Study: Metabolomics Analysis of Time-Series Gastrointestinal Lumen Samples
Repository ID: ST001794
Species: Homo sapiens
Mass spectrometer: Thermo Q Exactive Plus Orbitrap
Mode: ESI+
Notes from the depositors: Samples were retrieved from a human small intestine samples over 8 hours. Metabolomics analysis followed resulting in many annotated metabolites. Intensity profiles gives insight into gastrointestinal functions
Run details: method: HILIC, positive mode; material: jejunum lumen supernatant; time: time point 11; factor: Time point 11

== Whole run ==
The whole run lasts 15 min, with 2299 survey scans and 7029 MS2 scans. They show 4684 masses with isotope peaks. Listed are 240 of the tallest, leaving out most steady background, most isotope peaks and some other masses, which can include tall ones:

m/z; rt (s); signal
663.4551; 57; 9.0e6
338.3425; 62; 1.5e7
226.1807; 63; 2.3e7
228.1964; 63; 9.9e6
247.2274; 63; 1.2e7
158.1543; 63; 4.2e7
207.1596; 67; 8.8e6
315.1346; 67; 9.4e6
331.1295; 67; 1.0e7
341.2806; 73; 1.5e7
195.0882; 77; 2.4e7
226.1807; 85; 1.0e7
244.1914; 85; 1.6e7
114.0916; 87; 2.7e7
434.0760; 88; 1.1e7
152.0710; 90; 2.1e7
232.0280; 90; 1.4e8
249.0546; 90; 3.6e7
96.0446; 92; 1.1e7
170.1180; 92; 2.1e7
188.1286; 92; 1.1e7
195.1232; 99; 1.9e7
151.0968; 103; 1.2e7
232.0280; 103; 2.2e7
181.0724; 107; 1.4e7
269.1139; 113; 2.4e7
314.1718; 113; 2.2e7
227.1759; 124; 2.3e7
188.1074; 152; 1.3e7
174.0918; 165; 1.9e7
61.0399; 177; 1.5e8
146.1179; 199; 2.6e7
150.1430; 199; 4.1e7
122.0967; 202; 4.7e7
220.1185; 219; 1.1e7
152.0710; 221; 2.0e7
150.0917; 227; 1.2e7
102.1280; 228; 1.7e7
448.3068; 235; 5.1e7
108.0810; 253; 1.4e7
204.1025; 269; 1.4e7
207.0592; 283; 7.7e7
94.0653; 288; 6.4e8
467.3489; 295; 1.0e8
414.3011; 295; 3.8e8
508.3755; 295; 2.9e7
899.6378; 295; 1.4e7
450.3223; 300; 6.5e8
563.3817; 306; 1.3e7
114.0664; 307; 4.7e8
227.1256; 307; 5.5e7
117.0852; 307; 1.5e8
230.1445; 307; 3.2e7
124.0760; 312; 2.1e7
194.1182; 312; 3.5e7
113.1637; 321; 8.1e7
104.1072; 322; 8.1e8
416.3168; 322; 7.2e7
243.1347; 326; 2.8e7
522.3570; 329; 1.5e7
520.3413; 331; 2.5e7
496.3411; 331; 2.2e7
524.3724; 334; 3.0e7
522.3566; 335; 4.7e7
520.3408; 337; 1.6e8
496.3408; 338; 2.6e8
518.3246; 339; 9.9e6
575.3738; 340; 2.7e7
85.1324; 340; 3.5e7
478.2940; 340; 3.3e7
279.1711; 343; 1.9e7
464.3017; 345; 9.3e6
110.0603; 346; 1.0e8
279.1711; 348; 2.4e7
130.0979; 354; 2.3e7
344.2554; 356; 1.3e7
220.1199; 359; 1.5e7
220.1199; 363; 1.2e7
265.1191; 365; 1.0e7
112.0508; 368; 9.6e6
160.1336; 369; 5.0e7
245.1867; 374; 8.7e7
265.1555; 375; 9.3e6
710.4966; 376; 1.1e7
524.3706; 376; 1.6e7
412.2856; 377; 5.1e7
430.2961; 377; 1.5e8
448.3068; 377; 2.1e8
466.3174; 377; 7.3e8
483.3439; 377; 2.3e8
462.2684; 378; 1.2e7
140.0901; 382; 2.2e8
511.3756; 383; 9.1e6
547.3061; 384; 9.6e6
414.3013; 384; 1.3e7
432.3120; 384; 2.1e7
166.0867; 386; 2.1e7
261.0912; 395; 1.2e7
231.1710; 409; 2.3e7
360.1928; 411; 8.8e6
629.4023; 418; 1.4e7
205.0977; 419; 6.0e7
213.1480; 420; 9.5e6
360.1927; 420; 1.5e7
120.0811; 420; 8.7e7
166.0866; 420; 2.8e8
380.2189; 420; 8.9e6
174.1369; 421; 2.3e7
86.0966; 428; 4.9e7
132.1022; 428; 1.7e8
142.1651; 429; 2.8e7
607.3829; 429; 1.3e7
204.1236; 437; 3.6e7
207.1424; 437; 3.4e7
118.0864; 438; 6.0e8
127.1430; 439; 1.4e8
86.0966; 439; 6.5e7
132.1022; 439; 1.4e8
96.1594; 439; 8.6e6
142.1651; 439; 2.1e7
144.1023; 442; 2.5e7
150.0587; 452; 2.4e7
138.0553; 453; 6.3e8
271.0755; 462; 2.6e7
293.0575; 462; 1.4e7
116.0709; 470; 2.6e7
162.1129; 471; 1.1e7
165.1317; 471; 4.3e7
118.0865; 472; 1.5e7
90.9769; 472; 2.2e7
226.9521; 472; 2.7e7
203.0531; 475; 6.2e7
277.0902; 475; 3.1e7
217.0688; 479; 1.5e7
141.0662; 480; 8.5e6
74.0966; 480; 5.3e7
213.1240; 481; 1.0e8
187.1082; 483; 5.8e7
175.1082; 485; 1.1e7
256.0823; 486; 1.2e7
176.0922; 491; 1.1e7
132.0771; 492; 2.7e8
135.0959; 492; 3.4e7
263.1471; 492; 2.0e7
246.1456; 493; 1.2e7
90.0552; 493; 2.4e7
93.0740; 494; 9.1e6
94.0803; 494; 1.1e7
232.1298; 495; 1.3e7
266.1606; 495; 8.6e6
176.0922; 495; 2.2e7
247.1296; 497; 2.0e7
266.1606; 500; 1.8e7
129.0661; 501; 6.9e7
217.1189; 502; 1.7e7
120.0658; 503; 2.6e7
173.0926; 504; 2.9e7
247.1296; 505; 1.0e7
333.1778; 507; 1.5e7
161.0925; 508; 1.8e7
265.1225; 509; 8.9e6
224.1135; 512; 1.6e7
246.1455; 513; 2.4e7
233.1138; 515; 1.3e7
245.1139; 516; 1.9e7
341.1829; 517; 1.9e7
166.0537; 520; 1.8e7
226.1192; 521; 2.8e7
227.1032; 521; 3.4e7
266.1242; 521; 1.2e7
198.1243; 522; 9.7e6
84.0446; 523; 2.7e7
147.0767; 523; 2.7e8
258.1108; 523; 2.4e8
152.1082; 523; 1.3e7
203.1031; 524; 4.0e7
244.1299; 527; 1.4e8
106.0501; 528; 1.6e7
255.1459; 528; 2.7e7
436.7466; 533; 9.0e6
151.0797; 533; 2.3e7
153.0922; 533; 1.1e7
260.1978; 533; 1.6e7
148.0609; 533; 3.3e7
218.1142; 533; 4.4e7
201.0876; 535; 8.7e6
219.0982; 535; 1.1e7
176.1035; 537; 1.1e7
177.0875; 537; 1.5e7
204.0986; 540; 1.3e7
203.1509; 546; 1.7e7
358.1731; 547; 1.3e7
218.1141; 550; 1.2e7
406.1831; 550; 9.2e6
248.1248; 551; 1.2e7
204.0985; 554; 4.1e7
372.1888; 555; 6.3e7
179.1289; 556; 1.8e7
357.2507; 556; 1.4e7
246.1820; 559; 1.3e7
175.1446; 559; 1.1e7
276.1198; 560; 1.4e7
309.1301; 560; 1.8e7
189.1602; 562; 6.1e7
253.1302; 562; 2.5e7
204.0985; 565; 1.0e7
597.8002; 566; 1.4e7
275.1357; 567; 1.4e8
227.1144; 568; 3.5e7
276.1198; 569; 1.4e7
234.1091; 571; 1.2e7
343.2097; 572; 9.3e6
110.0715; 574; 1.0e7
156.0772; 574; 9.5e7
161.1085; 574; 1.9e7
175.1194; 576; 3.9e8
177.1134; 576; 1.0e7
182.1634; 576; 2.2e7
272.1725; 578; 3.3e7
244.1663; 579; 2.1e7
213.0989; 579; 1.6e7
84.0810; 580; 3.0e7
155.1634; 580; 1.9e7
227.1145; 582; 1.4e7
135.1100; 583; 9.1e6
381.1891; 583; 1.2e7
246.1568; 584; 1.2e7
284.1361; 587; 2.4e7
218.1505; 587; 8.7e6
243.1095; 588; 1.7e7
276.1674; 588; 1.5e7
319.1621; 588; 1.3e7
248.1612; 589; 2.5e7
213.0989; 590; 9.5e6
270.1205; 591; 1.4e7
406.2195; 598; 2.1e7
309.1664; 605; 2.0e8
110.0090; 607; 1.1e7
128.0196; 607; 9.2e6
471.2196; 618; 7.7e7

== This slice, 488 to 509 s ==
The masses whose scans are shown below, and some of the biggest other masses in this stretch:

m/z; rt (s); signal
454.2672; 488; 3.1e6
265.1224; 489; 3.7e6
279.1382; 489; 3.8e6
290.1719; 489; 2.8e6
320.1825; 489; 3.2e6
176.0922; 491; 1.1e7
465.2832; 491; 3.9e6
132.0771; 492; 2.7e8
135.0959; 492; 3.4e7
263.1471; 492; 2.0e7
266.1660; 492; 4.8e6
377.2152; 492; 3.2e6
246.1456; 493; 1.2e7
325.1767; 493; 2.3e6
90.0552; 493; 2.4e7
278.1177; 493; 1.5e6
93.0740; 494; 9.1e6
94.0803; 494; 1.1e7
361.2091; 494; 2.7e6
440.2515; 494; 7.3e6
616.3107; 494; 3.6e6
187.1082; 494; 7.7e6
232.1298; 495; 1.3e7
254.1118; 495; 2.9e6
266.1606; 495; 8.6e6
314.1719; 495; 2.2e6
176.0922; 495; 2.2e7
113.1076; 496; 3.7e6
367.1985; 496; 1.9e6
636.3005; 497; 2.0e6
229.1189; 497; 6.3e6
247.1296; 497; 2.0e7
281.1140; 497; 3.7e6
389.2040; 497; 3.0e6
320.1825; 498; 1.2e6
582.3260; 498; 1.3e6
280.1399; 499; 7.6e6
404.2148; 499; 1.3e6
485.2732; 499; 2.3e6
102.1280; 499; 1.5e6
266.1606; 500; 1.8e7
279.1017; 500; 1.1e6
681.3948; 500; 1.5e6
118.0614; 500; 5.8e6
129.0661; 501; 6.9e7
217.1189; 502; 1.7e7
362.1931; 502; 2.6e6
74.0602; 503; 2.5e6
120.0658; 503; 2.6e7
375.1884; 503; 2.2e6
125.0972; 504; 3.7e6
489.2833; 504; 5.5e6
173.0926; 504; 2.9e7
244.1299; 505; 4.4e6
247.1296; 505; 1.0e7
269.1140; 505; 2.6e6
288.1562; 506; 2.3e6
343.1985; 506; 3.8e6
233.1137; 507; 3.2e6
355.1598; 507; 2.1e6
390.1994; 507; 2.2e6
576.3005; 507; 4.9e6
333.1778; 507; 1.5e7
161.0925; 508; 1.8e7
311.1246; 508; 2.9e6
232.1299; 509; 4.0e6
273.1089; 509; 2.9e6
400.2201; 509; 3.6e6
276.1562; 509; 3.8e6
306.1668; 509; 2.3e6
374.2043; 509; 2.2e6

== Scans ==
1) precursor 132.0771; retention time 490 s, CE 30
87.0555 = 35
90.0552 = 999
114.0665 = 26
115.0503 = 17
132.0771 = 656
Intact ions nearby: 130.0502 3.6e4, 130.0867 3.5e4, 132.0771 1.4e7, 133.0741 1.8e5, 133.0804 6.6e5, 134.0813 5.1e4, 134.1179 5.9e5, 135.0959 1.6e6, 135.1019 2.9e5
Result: Likely Creatine, CN(CC(=O)O)C(=N)N (C4H9N3O2, [M+H]+). Confidence 0.86. Class: Carboxylic acids and derivatives.
Fragment ions: 90.0552 C3H8NO2+ (loss of CH2N2) | 132.0771 C4H10N3O2+ (precursor)
Possible structures for C4H9N3O2 [M+H]+ (probability): Creatine, CN(CC(=O)O)C(=N)N: 0.86 | not listed: 0.14

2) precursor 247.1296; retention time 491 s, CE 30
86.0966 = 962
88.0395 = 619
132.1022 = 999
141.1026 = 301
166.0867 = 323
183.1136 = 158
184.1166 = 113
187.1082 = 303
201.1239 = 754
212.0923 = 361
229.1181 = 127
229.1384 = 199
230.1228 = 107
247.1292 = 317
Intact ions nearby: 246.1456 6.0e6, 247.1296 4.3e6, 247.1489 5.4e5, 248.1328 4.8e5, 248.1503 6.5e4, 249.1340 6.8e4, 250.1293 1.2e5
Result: Level 3: C10H18N2O5 | [M+H]+ | aspartylleucine or isomer | OC(=O)CC(N)C(=O)NC(CC(C)C)C(=O)O. (Organic acids and derivatives > Carboxylic acids and derivatives).
Fragment ions: 86.0966 C5H12N+ | 88.0395 C3H6NO2+ | 132.1022 C6H14NO2+ | 141.1026 C7H13N2O+ | 166.0867 C9H12NO2+ | 183.1136 C9H15N2O2+ (loss of CH2O2 + H2O) | 187.1082 C8H15N2O3+ (loss of C2H4O2) | 201.1239 C9H17N2O3+ (loss of CH2O2) | 212.0923 C10H14NO4+ (loss of H2O + NH3) | 229.1181 C10H17N2O4+ (loss of H2O) | 247.1292 C10H19N2O5+ (precursor)

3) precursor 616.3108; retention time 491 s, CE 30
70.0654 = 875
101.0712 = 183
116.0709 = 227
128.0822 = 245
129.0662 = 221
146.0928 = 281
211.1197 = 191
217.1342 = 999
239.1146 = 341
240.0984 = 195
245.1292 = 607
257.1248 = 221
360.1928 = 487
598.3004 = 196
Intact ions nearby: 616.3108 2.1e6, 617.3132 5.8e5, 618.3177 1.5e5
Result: Tentatively NC(=O)CCC(N)C(=O)NC(CCC(N)=O)C(=O)N1CCCC1C(=O)NC(Cc1ccccc1)C(=O)N1CCCC1C(=O)O or a related isomer (C29H41N7O8, [M+H]+). Confidence 0.70. Class: Polypeptides.
Fragment ions: 70.0654 C4H8N+ | 101.0712 C4H9N2O+ | 116.0709 C5H10NO2+ | 128.0822 C5H10N3O+ | 129.0662 C5H9N2O2+ | 146.0928 C5H12N3O2+ | 211.1197 C9H15N4O2+ | 217.1342 C13H17N2O+ | 239.1146 C10H15N4O3+ | 240.0984 C10H14N3O4+ | 245.1292 C14H17N2O2+ | 257.1248 C10H17N4O4+ | 360.1928 C19H26N3O4+ | 598.3004 C29H40N7O7+ (loss of H2O)

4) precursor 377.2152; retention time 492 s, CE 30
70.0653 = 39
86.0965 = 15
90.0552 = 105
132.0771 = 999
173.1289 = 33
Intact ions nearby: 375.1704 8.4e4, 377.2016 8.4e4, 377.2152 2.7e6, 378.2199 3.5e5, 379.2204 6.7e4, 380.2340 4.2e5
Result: Formula only (level 4): C14H28N6O6, [M+H]+.
Fragment ions: 90.0552 C3H8NO2+ | 132.0771 C4H10N3O2+

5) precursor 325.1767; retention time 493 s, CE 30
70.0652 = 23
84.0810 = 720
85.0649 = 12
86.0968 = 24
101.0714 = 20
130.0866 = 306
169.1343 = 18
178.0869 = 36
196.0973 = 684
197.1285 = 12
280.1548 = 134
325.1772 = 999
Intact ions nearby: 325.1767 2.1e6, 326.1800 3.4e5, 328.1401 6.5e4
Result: Composition C16H25N2O5+; not identified further. Confidence 0.99. Class: Carboxylic acids and derivatives.
Fragment ions: 84.0810 C5H10N+ | 130.0866 C6H12NO2+ | 178.0869 C10H12NO2+ | 196.0973 C10H14NO3+ | 280.1548 C15H22NO4+ (loss of CH3NO) | 325.1772 C16H25N2O5+ (precursor)

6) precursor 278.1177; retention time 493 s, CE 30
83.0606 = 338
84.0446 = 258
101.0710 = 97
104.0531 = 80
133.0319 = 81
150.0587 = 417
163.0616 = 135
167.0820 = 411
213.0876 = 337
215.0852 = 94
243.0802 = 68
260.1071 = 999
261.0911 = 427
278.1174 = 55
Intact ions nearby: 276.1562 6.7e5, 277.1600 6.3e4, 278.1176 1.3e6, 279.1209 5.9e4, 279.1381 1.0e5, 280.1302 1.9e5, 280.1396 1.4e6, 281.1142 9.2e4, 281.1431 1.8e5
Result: Ion C10H20N3O4S+, likely [M+H]+ of C10H19N3O4S; structure open. Confidence 0.99. Class: Carboxylic acids and derivatives.
Fragment ions: 83.0606 C4H7N2+ | 84.0446 C4H6NO+ | 101.0710 C4H9N2O+ | 104.0531 C4H10NS+ | 133.0319 C5H9O2S+ | 150.0587 C5H12NO2S+ | 167.0820 C8H11N2O2+ | 213.0876 C9H13N2O4+ | 215.0852 C9H15N2O2S+ (loss of CH5NO2) | 243.0802 C10H15N2O3S+ (loss of H2O + NH3) | 260.1071 C10H18N3O3S+ (loss of H2O) | 261.0911 C10H17N2O4S+ (loss of NH3) | 278.1174 C10H20N3O4S+ (precursor)
Possible structures for C10H19N3O4S [M+H]+ (probability): Gln-Met, CSCCC(NC(=O)C(N)CCC(N)=O)C(=O)O: 0.45 | not listed: 0.55

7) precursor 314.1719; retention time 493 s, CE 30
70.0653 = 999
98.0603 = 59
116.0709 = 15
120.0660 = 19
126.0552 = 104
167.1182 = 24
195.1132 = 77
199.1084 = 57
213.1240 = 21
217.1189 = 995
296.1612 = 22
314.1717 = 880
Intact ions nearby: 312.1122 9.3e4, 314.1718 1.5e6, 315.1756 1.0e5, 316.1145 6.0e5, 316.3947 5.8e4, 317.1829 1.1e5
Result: Tentatively Pro-Pro-Thr, CC(O)C(NC(=O)C1CCCN1C(=O)C1CCCN1)C(=O)O or a related isomer (C14H23N3O5, [M+H]+). Confidence 0.68. Class: Polypeptides.
Fragment ions: 70.0653 C4H8N+ | 98.0603 C5H8NO+ | 126.0552 C6H8NO2+ | 195.1132 C10H15N2O2+ | 199.1084 C9H15N2O3+ | 217.1189 C9H17N2O4+ (loss of C5H7NO) | 314.1717 C14H24N3O5+ (precursor)

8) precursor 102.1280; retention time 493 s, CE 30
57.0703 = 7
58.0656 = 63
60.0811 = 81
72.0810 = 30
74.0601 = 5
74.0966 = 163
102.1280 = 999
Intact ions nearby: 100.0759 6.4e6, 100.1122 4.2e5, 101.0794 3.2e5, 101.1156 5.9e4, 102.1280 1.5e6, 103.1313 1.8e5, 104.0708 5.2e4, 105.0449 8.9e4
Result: Composition C6H16N+; not identified further. Confidence 1.00. Class: Organonitrogen compounds.
Fragment ions: 58.0656 C3H8N+ (loss of C3H8) | 60.0811 C3H10N+ (loss of C3H6) | 72.0810 C4H10N+ (loss of C2H6) | 74.0966 C4H12N+ (loss of C2H4) | 102.1280 C6H16N+ (precursor)

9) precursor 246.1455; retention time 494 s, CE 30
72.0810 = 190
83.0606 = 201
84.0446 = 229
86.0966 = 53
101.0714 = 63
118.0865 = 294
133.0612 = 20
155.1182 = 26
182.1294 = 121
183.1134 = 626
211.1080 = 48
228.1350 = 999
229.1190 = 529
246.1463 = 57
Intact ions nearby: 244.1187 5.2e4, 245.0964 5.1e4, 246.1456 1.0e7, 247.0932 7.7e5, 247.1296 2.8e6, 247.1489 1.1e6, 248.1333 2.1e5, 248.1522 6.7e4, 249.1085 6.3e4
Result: Ion C10H20N3O4+, likely [M+H]+ of C10H19N3O4; structure open. Confidence 0.99. Class: Carboxylic acids and derivatives.
Fragment ions: 72.0810 C4H10N+ | 83.0606 C4H7N2+ | 84.0446 C4H6NO+ | 86.0966 C5H12N+ | 101.0714 C4H9N2O+ | 118.0865 C5H12NO2+ | 182.1294 C9H16N3O+ (loss of CH2O2 + H2O) | 183.1134 C9H15N2O2+ (loss of CH5NO2) | 211.1080 C10H15N2O3+ (loss of H2O + NH3) | 228.1350 C10H18N3O3+ (loss of H2O) | 229.1190 C10H17N2O4+ (loss of NH3) | 246.1463 C10H20N3O4+ (precursor)
Possible structures for C10H19N3O4 [M+H]+ (probability): Glutaminyl-Valine, CC(C)C(NC(=O)C(N)CCC(N)=O)C(=O)O: 0.45 | not listed: 0.55

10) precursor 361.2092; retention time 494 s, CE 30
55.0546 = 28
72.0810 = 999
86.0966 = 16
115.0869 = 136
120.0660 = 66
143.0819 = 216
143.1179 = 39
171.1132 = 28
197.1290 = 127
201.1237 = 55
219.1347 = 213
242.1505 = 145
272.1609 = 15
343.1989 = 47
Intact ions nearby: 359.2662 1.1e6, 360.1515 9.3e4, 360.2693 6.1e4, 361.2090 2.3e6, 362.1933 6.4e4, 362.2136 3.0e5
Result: Ion C15H29N4O6+, likely [M+H]+ of C15H28N4O6; structure open. Confidence 0.99. Class: Polypeptides.
Fragment ions: 72.0810 C4H10N+ | 115.0869 C5H11N2O+ | 120.0660 C4H10NO3+ | 143.0819 C6H11N2O2+ | 197.1290 C10H17N2O2+ | 201.1237 C9H17N2O3+ | 219.1347 C9H19N2O4+ | 242.1505 C11H20N3O3+ | 343.1989 C15H27N4O5+ (loss of H2O)
Possible structures for C15H28N4O6 [M+H]+ (probability): CC(N)C(=O)NC(C)C(=O)NC(C(=O)NC(C(=O)O)C(C)O)C(C)C (in silico): 0.14 | not listed: 0.86

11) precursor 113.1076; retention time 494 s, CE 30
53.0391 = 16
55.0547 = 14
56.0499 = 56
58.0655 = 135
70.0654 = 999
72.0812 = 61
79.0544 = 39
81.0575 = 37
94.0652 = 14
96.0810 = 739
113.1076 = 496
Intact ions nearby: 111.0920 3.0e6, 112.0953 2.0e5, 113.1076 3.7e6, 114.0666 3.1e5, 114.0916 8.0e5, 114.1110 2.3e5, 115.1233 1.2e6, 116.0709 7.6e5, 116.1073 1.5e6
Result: Ion C6H13N2+, likely [M+H]+ of C6H12N2; structure open. Confidence 0.96.
Fragment ions: 56.0499 C3H6N+ (loss of C3H7N) | 58.0655 C3H8N+ (loss of C3H5N) | 70.0654 C4H8N+ (loss of C2H5N) | 72.0812 C4H10N+ (loss of C2H3N) | 96.0810 C6H10N+ (loss of NH3) | 113.1076 C6H13N2+ (precursor)

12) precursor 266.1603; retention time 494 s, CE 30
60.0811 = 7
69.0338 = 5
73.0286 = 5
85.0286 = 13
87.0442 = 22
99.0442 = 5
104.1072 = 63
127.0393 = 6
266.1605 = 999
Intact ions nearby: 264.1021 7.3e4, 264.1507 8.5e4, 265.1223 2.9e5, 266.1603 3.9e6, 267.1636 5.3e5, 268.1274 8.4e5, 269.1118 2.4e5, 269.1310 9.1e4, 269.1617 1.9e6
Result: Composition C11H24NO6+; not identified further. Confidence 1.00. Class: Organooxygen compounds.
Fragment ions: 60.0811 C3H10N+ | 69.0338 C4H5O+ | 73.0286 C3H5O2+ | 85.0286 C4H5O2+ | 87.0442 C4H7O2+ | 99.0442 C5H7O2+ | 104.1072 C5H14NO+ | 127.0393 C6H7O3+ | 266.1605 C11H24NO6+ (precursor)

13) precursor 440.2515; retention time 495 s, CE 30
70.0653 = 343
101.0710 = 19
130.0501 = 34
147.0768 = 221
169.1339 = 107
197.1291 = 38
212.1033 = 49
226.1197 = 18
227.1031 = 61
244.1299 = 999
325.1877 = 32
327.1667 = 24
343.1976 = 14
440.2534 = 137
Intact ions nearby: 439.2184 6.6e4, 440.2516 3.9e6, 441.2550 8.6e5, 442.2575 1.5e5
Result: Ion C20H34N5O6+, likely [M+H]+ of C20H33N5O6; structure open. Confidence 0.99.
Fragment ions: 70.0653 C4H8N+ | 147.0768 C5H11N2O3+ | 169.1339 C9H17N2O+ | 212.1033 C9H14N3O3+ | 227.1031 C10H15N2O4+ | 244.1299 C10H18N3O4+ | 440.2534 C20H34N5O6+ (precursor)
Possible structures for C20H33N5O6 [M+H]+ (probability): CC(C)C(NC(=O)C1CCCN1)C(=O)N1CCCC1C(=O)NC(CCC(N)=O)C(=O)O (in silico): 0.22 | not listed: 0.78

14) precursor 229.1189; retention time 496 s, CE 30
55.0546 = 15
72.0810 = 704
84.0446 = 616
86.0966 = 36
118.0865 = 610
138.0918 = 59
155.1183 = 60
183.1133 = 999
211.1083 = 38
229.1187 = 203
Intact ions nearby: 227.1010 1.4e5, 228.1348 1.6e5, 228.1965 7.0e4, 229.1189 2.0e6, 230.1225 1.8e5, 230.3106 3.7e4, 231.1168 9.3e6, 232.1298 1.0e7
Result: Elutes with scan 2, and the two masses fit one molecule, C10H18N2O5, as [M+H]+ there and [M+H-H2O]+ here. That would make the ion C10H17N2O4+.
Fragment ions: 72.0810 C4H10N+ | 84.0446 C4H6NO+ | 118.0865 C5H12NO2+ | 138.0918 C8H12NO+ (loss of C2H5NO3) | 155.1183 C8H15N2O+ (loss of C2H2O3) | 183.1133 C9H15N2O2+ (loss of CH2O2) | 229.1187 C10H17N2O4+ (precursor)

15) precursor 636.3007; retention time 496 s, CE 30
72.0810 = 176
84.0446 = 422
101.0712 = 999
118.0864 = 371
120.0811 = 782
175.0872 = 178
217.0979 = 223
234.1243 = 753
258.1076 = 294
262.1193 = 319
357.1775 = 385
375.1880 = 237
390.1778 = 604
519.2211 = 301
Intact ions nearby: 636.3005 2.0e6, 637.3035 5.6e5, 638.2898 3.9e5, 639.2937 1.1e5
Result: Ion C28H42N7O10+, likely [M+H]+ of C28H41N7O10; structure open. Confidence 1.00. Class: Carboxylic acids and derivatives.
Fragment ions: 72.0810 C4H10N+ | 84.0446 C4H6NO+ | 101.0712 C4H9N2O+ | 118.0864 C5H12NO2+ | 120.0811 C8H10N+ | 175.0872 C10H11N2O+ | 217.0979 C12H13N2O2+ | 234.1243 C12H16N3O2+ | 258.1076 C8H14N6O4+• | 262.1193 C13H16N3O3+ | 375.1880 C15H27N4O7+ | 519.2211 C23H31N6O8+
Possible structures for C28H41N7O10 [M+H]+ (probability): CC(C)C(NC(=O)C(CCC(=O)O)NC(=O)C(CCC(N)=O)NC(=O)C(Cc1ccccc1)NC(=O)C(N)CC(N)=O)C(=O)O (in silico): 0.22 | not listed: 0.78

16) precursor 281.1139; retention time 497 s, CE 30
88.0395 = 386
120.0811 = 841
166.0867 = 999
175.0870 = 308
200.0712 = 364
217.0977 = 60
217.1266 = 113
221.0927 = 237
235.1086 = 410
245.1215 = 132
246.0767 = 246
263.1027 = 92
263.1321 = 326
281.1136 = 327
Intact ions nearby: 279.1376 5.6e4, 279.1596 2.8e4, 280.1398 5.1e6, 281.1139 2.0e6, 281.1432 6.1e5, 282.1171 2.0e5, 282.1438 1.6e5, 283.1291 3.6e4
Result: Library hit: Asp-Phe; C13H16N2O5; [M+H]+; NC(CC(=O)O)C(=O)NC(Cc1ccccc1)C(=O)O.
Fragment ions: 88.0395 C3H6NO2+ | 120.0811 C8H10N+ phenylalanine immonium | 166.0867 C9H12NO2+ (*NC(Cc1ccccc1)C(=O)O) | 175.0870 C10H11N2O+ | 200.0712 C12H10NO2+ | 217.0977 C12H13N2O2+ (loss of CH2O2 + H2O) | 221.0927 C11H13N2O3+ (*C(N)C(=O)NC(Cc1ccccc1)C(=O)O) | 235.1086 C12H15N2O3+ (loss of CH2O2) | 246.0767 C13H12NO4+ (loss of H2O + NH3) | 263.1027 C13H15N2O4+ (loss of H2O) | 281.1136 C13H17N2O5+ (precursor)

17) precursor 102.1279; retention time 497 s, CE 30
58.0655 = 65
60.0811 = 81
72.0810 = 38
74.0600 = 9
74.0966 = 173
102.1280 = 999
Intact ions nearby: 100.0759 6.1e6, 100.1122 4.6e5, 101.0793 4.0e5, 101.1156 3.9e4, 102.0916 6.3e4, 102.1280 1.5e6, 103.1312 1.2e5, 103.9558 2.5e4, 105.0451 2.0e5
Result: Composition C6H16N+; not identified further. Confidence 1.00. Class: Organonitrogen compounds.
Fragment ions: 58.0655 C3H8N+ (loss of C3H8) | 60.0811 C3H10N+ (loss of C3H6) | 72.0810 C4H10N+ (loss of C2H6) | 74.0966 C4H12N+ (loss of C2H4) | 102.1280 C6H16N+ (precursor)

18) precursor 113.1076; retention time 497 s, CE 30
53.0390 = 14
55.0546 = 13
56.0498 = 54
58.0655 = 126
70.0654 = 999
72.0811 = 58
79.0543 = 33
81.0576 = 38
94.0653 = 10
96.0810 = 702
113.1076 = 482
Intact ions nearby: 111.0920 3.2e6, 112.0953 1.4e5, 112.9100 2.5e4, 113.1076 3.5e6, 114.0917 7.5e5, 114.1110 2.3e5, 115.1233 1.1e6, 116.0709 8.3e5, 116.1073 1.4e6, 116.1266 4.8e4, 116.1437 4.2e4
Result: Ion C6H13N2+, likely [M+H]+ of C6H12N2; structure open. Confidence 0.96.
Fragment ions: 56.0498 C3H6N+ (loss of C3H7N) | 58.0655 C3H8N+ (loss of C3H5N) | 70.0654 C4H8N+ (loss of C2H5N) | 72.0811 C4H10N+ (loss of C2H3N) | 96.0810 C6H10N+ (loss of NH3) | 113.1076 C6H13N2+ (precursor)

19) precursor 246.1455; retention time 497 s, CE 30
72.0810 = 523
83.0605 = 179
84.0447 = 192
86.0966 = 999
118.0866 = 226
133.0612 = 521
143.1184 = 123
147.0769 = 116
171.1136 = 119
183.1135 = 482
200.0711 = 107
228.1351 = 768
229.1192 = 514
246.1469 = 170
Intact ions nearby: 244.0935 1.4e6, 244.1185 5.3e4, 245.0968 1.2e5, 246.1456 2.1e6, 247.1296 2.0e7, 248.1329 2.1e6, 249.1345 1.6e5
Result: Composition C10H20N3O4+; not identified further. Another ion of the same compound would help confirm this. Confidence 0.97.
Fragment ions: 72.0810 C4H10N+ | 83.0605 C4H7N2+ | 84.0447 C4H6NO+ | 86.0966 C5H12N+ | 118.0866 C5H12NO2+ | 133.0612 C4H9N2O3+ | 143.1184 C7H15N2O+ | 147.0769 C5H11N2O3+ (loss of C5H9NO) | 171.1136 C8H15N2O2+ (loss of C2H5NO2) | 183.1135 C9H15N2O2+ (loss of CH5NO2) | 228.1351 C10H18N3O3+ (loss of H2O) | 229.1192 C10H17N2O4+ (loss of NH3) | 246.1469 C10H20N3O4+ (precursor)

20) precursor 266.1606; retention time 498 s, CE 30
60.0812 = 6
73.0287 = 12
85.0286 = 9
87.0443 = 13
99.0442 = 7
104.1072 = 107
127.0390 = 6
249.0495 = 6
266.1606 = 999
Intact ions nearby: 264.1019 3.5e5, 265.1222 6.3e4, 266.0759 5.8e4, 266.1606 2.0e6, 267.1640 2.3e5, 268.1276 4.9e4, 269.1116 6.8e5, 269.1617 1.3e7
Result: Composition C11H24NO6+; not identified further. Confidence 1.00. Class: Organooxygen compounds.
Fragment ions: 60.0812 C3H10N+ | 73.0287 C3H5O2+ | 85.0286 C4H5O2+ | 87.0443 C4H7O2+ | 99.0442 C5H7O2+ | 104.1072 C5H14NO+ | 127.0390 C6H7O3+ | 266.1606 C11H24NO6+ (precursor)

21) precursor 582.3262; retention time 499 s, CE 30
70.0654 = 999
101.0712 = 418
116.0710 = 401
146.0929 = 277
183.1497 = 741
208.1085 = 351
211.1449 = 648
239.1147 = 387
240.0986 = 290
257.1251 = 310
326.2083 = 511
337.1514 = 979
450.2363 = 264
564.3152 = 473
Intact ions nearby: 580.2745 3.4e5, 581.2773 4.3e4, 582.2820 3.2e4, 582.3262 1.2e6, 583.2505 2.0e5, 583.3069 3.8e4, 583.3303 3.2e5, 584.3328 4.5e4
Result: Ion formula probably C26H44N7O8+. Confidence 0.55.
Fragment ions: 70.0654 C4H8N+ | 101.0712 C4H9N2O+ | 116.0710 C5H10NO2+ | 146.0929 C5H12N3O2+ | 183.1497 C10H19N2O+ | 208.1085 C10H14N3O2+ | 211.1449 C11H19N2O2+ | 239.1147 C10H15N4O3+ | 240.0986 C10H14N3O4+ | 257.1251 C10H17N4O4+ | 326.2083 C16H28N3O4+ | 337.1514 C15H21N4O5+ | 450.2363 C21H32N5O6+ | 564.3152 C26H42N7O7+ (loss of H2O)

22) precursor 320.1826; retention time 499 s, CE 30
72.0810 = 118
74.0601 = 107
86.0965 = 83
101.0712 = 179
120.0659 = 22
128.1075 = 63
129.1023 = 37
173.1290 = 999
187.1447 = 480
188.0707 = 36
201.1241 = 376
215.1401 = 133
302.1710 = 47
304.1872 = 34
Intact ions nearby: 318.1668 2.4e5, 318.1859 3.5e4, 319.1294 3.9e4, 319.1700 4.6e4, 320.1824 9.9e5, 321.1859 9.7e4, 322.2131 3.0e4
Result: Ion C13H26N3O6+, likely [M+H]+ of C13H25N3O6; structure open. Confidence 0.98. Class: Polypeptides.
Fragment ions: 72.0810 C4H10N+ | 74.0601 C3H8NO+ | 86.0965 C5H12N+ | 101.0712 C4H9N2O+ | 128.1075 C7H14NO+ | 173.1290 C8H17N2O2+ | 187.1447 C9H19N2O2+ | 201.1241 C9H17N2O3+ | 215.1401 C10H19N2O3+ | 302.1710 C13H24N3O5+ (loss of H2O)
Possible structures for C13H25N3O6 [M+H]+ (probability): Thr-Leu-Ser, CC(C)CC(NC(=O)C(N)C(C)O)C(=O)NC(CO)C(=O)O: 0.06 | Ser-Leu-Thr, CC(C)CC(NC(=O)C(N)CO)C(=O)NC(C(=O)O)C(C)O: 0.04 | not listed: 0.90

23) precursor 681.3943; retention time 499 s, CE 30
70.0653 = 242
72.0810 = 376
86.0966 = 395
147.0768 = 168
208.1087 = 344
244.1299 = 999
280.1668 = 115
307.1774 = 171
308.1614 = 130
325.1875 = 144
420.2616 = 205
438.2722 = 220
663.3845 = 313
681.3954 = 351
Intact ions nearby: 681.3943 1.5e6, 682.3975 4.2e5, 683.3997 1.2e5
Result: Neutral losses: H2O to 663.3845. Fragments with one fitting formula: 147.0768 C5H11N2O3+, 86.0966 C5H12N+, 72.0810 C4H10N+, 70.0653 C4H8N+. Formula candidates: C31H53N8O9+, score 0.46. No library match.

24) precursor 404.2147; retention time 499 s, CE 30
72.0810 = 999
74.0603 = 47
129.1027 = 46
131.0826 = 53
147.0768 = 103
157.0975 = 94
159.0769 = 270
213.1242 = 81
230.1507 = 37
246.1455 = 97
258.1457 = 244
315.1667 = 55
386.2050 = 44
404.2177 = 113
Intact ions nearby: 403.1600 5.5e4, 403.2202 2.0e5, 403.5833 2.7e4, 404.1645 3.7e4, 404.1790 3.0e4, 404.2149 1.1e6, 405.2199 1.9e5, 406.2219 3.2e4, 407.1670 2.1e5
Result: Ion formula probably C16H30N5O7+. Confidence 0.74.
Fragment ions: 72.0810 C4H10N+ | 74.0603 C3H8NO+ | 129.1027 C6H13N2O+ | 131.0826 C5H11N2O2+ | 147.0768 C5H11N2O3+ | 157.0975 C7H13N2O2+ | 159.0769 C6H11N2O3+ | 213.1242 C10H17N2O3+ | 246.1455 C10H20N3O4+ | 258.1457 C11H20N3O4+ | 315.1667 C13H23N4O5+ (loss of C3H7NO2) | 386.2050 C16H28N5O6+ (loss of H2O) | 404.2177 C16H30N5O7+ (precursor)

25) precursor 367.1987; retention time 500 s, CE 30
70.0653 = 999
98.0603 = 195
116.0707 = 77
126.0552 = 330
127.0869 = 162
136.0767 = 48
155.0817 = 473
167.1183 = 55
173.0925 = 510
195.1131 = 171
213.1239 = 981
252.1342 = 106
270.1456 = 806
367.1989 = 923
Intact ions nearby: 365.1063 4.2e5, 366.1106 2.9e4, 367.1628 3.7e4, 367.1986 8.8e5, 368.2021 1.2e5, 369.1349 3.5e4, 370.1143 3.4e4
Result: Ion C17H27N4O5+, likely [M+H]+ of C17H26N4O5; structure open. Confidence 0.99. Class: Polypeptides.
Fragment ions: 70.0653 C4H8N+ | 98.0603 C5H8NO+ | 116.0707 C5H10NO2+ | 126.0552 C6H8NO2+ | 127.0869 C6H11N2O+ | 136.0767 C8H10NO+ | 155.0817 C7H11N2O2+ | 167.1183 C9H15N2O+ | 173.0925 C7H13N2O3+ | 195.1131 C10H15N2O2+ | 213.1239 C10H17N2O3+ | 252.1342 C12H18N3O3+ | 270.1456 C12H20N3O4+ (loss of C5H7NO) | 367.1989 C17H27N4O5+ (precursor)
Possible structures for C17H26N4O5 [M+H]+ (probability): O=C(O)CNC(=O)C1CCCN1C(=O)C1CCCN1C(=O)C1CCCN1 (in silico): 0.09 | O=C(O)C1CCCN1C(=O)CNC(=O)C1CCCN1C(=O)C1CCCN1 (in silico): 0.07 | not listed: 0.84

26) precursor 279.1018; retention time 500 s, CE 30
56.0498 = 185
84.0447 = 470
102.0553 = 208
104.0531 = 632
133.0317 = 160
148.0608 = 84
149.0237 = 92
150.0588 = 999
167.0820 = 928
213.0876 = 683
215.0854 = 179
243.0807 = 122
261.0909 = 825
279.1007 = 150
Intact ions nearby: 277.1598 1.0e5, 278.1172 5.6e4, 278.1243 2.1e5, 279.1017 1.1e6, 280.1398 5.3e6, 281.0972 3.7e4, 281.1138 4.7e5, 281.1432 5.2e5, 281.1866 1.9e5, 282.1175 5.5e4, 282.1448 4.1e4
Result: Tentatively Glu-Met, CSCCC(NC(=O)C(N)CCC(=O)O)C(=O)O or a related isomer (C10H18N2O5S, [M+H]+). Confidence 0.54. Class: Carboxylic acids and derivatives.
Fragment ions: 56.0498 C3H6N+ | 84.0447 C4H6NO+ | 102.0553 C4H8NO2+ | 104.0531 C4H10NS+ | 133.0317 C5H9O2S+ | 148.0608 C5H10NO4+ | 149.0237 C8H5O3+ | 150.0588 C5H12NO2S+ | 167.0820 C8H11N2O2+ | 213.0876 C9H13N2O4+ | 215.0854 C9H15N2O2S+ (loss of CH2O2 + H2O) | 243.0807 C10H15N2O3S+ (loss of 2 H2O) | 261.0909 C10H17N2O4S+ (loss of H2O) | 279.1007 C10H19N2O5S+ (precursor)

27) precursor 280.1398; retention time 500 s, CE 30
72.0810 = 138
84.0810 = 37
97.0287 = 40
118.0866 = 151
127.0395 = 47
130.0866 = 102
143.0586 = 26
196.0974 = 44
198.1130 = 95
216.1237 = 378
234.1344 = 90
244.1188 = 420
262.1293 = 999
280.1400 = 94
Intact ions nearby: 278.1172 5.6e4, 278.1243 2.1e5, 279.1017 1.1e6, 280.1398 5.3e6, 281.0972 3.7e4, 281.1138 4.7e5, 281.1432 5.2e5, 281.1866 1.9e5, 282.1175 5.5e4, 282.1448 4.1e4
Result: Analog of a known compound (CC(C)CC(NC(C=O)C(O)C(O)C(O)CO)C(=O)O); mass difference -14.0157, -CH2. Ion C11H22NO7+, neutral C11H21NO7. Likely change: one CH2 fewer (demethylated form or lower homolog). The scaffold is a hypothesis.
Fragment ions: 72.0810 C4H10N+ | 97.0287 C5H5O2+ | 118.0866 C5H12NO2+ | 127.0395 C6H7O3+ | 196.0974 C10H14NO3+ | 198.1130 C10H16NO3+ | 216.1237 C10H18NO4+ (loss of CH2O2 + H2O) | 234.1344 C10H20NO5+ (loss of CH2O2) | 244.1188 C11H18NO5+ (loss of 2 H2O) | 262.1293 C11H20NO6+ (loss of H2O) | 280.1400 C11H22NO7+ (precursor)

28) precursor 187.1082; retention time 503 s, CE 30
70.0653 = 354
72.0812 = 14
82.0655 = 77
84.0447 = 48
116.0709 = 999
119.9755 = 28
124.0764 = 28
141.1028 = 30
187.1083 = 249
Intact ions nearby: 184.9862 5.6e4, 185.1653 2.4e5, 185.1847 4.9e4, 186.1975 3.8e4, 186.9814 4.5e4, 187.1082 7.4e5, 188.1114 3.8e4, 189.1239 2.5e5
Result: Composition C8H15N2O3+; not identified further. Confidence 1.00. Class: Carboxylic acids and derivatives.
Fragment ions: 70.0653 C4H8N+ | 82.0655 C5H8N+ | 84.0447 C4H6NO+ | 116.0709 C5H10NO2+ (loss of C3H5NO) | 187.1083 C8H15N2O3+ (precursor)

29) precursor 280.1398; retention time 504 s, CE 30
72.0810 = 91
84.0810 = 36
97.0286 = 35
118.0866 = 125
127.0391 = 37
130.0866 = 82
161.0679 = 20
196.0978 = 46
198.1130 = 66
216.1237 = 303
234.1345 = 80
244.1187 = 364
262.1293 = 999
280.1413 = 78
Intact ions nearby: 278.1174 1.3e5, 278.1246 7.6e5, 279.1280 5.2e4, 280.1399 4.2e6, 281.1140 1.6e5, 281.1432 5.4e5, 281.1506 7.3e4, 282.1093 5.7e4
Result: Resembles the [M+H]+ spectrum of a known compound (CC(C)CC(NC(C=O)C(O)C(O)C(O)CO)C(=O)O, m/z 294.1547); the precursor differs by -CH2. Formula C11H21NO7, [M+H]+. Reads as one CH2 fewer (demethylated form or lower homolog). Treat the relationship as a lead only.
Fragment ions: 72.0810 C4H10N+ | 97.0286 C5H5O2+ | 118.0866 C5H12NO2+ | 127.0391 C6H7O3+ | 196.0978 C10H14NO3+ | 198.1130 C10H16NO3+ | 216.1237 C10H18NO4+ (loss of CH2O2 + H2O) | 234.1345 C10H20NO5+ (loss of CH2O2) | 244.1187 C11H18NO5+ (loss of 2 H2O) | 262.1293 C11H20NO6+ (loss of H2O) | 280.1413 C11H22NO7+ (precursor)

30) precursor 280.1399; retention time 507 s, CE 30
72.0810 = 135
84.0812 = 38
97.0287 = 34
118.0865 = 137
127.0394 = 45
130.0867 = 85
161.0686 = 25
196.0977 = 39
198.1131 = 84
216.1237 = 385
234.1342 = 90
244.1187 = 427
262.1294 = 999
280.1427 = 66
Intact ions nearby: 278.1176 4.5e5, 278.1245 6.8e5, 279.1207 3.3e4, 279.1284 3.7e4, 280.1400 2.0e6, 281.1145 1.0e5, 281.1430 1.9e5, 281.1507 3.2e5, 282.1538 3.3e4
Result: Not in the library, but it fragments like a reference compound (CC(C)CC(NC(C=O)C(O)C(O)C(O)CO)C(=O)O) offset by -14.0157 = -CH2. Formula C11H21NO7, [M+H]+. Probably one CH2 fewer (demethylated form or lower homolog); the site is not known. Treat the relationship as a lead only.
Fragment ions: 72.0810 C4H10N+ | 97.0287 C5H5O2+ | 118.0865 C5H12NO2+ | 127.0394 C6H7O3+ | 196.0977 C10H14NO3+ | 198.1131 C10H16NO3+ | 216.1237 C10H18NO4+ (loss of CH2O2 + H2O) | 234.1342 C10H20NO5+ (loss of CH2O2) | 244.1187 C11H18NO5+ (loss of 2 H2O) | 262.1294 C11H20NO6+ (loss of H2O) | 280.1427 C11H22NO7+ (precursor)

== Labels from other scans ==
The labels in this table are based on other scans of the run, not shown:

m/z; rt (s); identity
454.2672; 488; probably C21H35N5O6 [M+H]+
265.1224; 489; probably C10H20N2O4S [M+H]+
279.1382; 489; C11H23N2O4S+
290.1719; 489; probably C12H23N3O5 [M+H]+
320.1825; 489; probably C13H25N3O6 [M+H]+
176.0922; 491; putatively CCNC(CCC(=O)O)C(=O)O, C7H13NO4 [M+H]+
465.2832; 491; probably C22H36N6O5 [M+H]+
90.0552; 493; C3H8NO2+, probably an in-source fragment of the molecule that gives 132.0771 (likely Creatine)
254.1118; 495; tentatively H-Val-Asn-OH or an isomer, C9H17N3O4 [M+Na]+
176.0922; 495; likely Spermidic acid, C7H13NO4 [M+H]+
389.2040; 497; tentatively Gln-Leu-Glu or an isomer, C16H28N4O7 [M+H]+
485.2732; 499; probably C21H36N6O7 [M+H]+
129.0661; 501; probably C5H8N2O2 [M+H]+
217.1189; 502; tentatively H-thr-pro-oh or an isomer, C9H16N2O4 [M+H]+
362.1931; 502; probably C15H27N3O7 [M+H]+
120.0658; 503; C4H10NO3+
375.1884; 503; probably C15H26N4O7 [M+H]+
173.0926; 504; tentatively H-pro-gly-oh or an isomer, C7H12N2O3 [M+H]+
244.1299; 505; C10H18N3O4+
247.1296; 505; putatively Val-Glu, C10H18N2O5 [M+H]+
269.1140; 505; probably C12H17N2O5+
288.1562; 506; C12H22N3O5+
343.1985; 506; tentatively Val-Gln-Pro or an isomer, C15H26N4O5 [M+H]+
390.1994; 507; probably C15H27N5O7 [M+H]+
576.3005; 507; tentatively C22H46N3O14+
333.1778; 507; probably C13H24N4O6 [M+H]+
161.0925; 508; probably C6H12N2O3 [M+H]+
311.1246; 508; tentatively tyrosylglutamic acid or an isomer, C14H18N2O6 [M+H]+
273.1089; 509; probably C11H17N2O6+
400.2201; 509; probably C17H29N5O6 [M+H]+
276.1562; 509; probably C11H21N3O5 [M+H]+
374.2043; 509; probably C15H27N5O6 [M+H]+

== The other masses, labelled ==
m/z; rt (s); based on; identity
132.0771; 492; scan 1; likely Creatine, C4H9N3O2 [M+H]+
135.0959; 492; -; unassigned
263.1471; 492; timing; probably [2M+H]+ of the molecule that gives 132.0771 (likely Creatine)
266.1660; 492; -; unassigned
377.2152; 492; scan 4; probably C14H28N6O6 [M+H]+
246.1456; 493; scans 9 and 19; probably C10H19N3O4 [M+H]+
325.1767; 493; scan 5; C16H25N2O5+
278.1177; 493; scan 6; probably C10H19N3O4S [M+H]+
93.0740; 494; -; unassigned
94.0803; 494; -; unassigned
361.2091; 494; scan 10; probably C15H28N4O6 [M+H]+
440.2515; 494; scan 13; probably C20H33N5O6 [M+H]+
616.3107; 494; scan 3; tentatively NC(=O)CCC(N)C(=O)NC(CCC(N)=O)C(=O)N1CCCC1C(=O)NC(Cc1ccccc1)C(=O)N1CCCC1C(=O)O or an isomer, C29H41N7O8 [M+H]+
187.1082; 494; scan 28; C8H15N2O3+
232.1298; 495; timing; probably [M+H]+ of the molecule that gives 254.1118 (tentatively H-Val-Asn-OH or an isomer)
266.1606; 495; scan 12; C11H24NO6+
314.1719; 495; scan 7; tentatively Pro-Pro-Thr or an isomer, C14H23N3O5 [M+H]+
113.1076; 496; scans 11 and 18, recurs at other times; probably C6H12N2 [M+H]+ (perhaps background, or a peak's tail)
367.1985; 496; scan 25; probably C17H26N4O5 [M+H]+
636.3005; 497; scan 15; probably C28H41N7O10 [M+H]+
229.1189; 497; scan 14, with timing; probably [M+H-H2O]+ of the molecule that gives 247.1296 (tentatively aspartylleucine or an isomer)
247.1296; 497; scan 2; tentatively aspartylleucine or an isomer, C10H18N2O5 [M+H]+
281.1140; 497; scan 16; putatively Asp-Phe, C13H16N2O5 [M+H]+
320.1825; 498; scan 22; probably C13H25N3O6 [M+H]+
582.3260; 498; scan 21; tentatively C26H44N7O8+
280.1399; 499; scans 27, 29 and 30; probably C11H21NO7 [M+H]+
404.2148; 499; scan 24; tentatively C16H30N5O7+
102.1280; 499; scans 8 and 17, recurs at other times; C6H16N+ (perhaps background, or a peak's tail)
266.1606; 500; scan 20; C11H24NO6+
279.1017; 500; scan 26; tentatively Glu-Met or an isomer, C10H18N2O5S [M+H]+
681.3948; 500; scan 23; unassigned
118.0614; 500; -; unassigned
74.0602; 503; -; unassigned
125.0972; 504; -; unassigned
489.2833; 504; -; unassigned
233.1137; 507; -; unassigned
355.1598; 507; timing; probably [M+Na]+ of the molecule that gives 333.1778 (C13H24N4O6)
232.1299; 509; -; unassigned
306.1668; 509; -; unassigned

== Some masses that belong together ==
- At 492 s, 3 masses probably come from one molecule, likely Creatine (C4H9N3O2): 132.0771 [M+H]+, 263.1471 [2M+H]+ and 90.0552 fragment.
- At 495 s, 2 masses probably come from one molecule, tentatively H-Val-Asn-OH or an isomer (C9H17N3O4): 254.1118 [M+Na]+ and 232.1298 [M+H]+.
- At 497 s, 2 masses probably come from one molecule, tentatively aspartylleucine or an isomer (C10H18N2O5): 247.1296 [M+H]+ and 229.1189 [M+H-H2O]+.
- At 507 s, 2 masses probably come from one molecule, C13H24N4O6: 333.1778 [M+H]+ and 355.1598 [M+Na]+.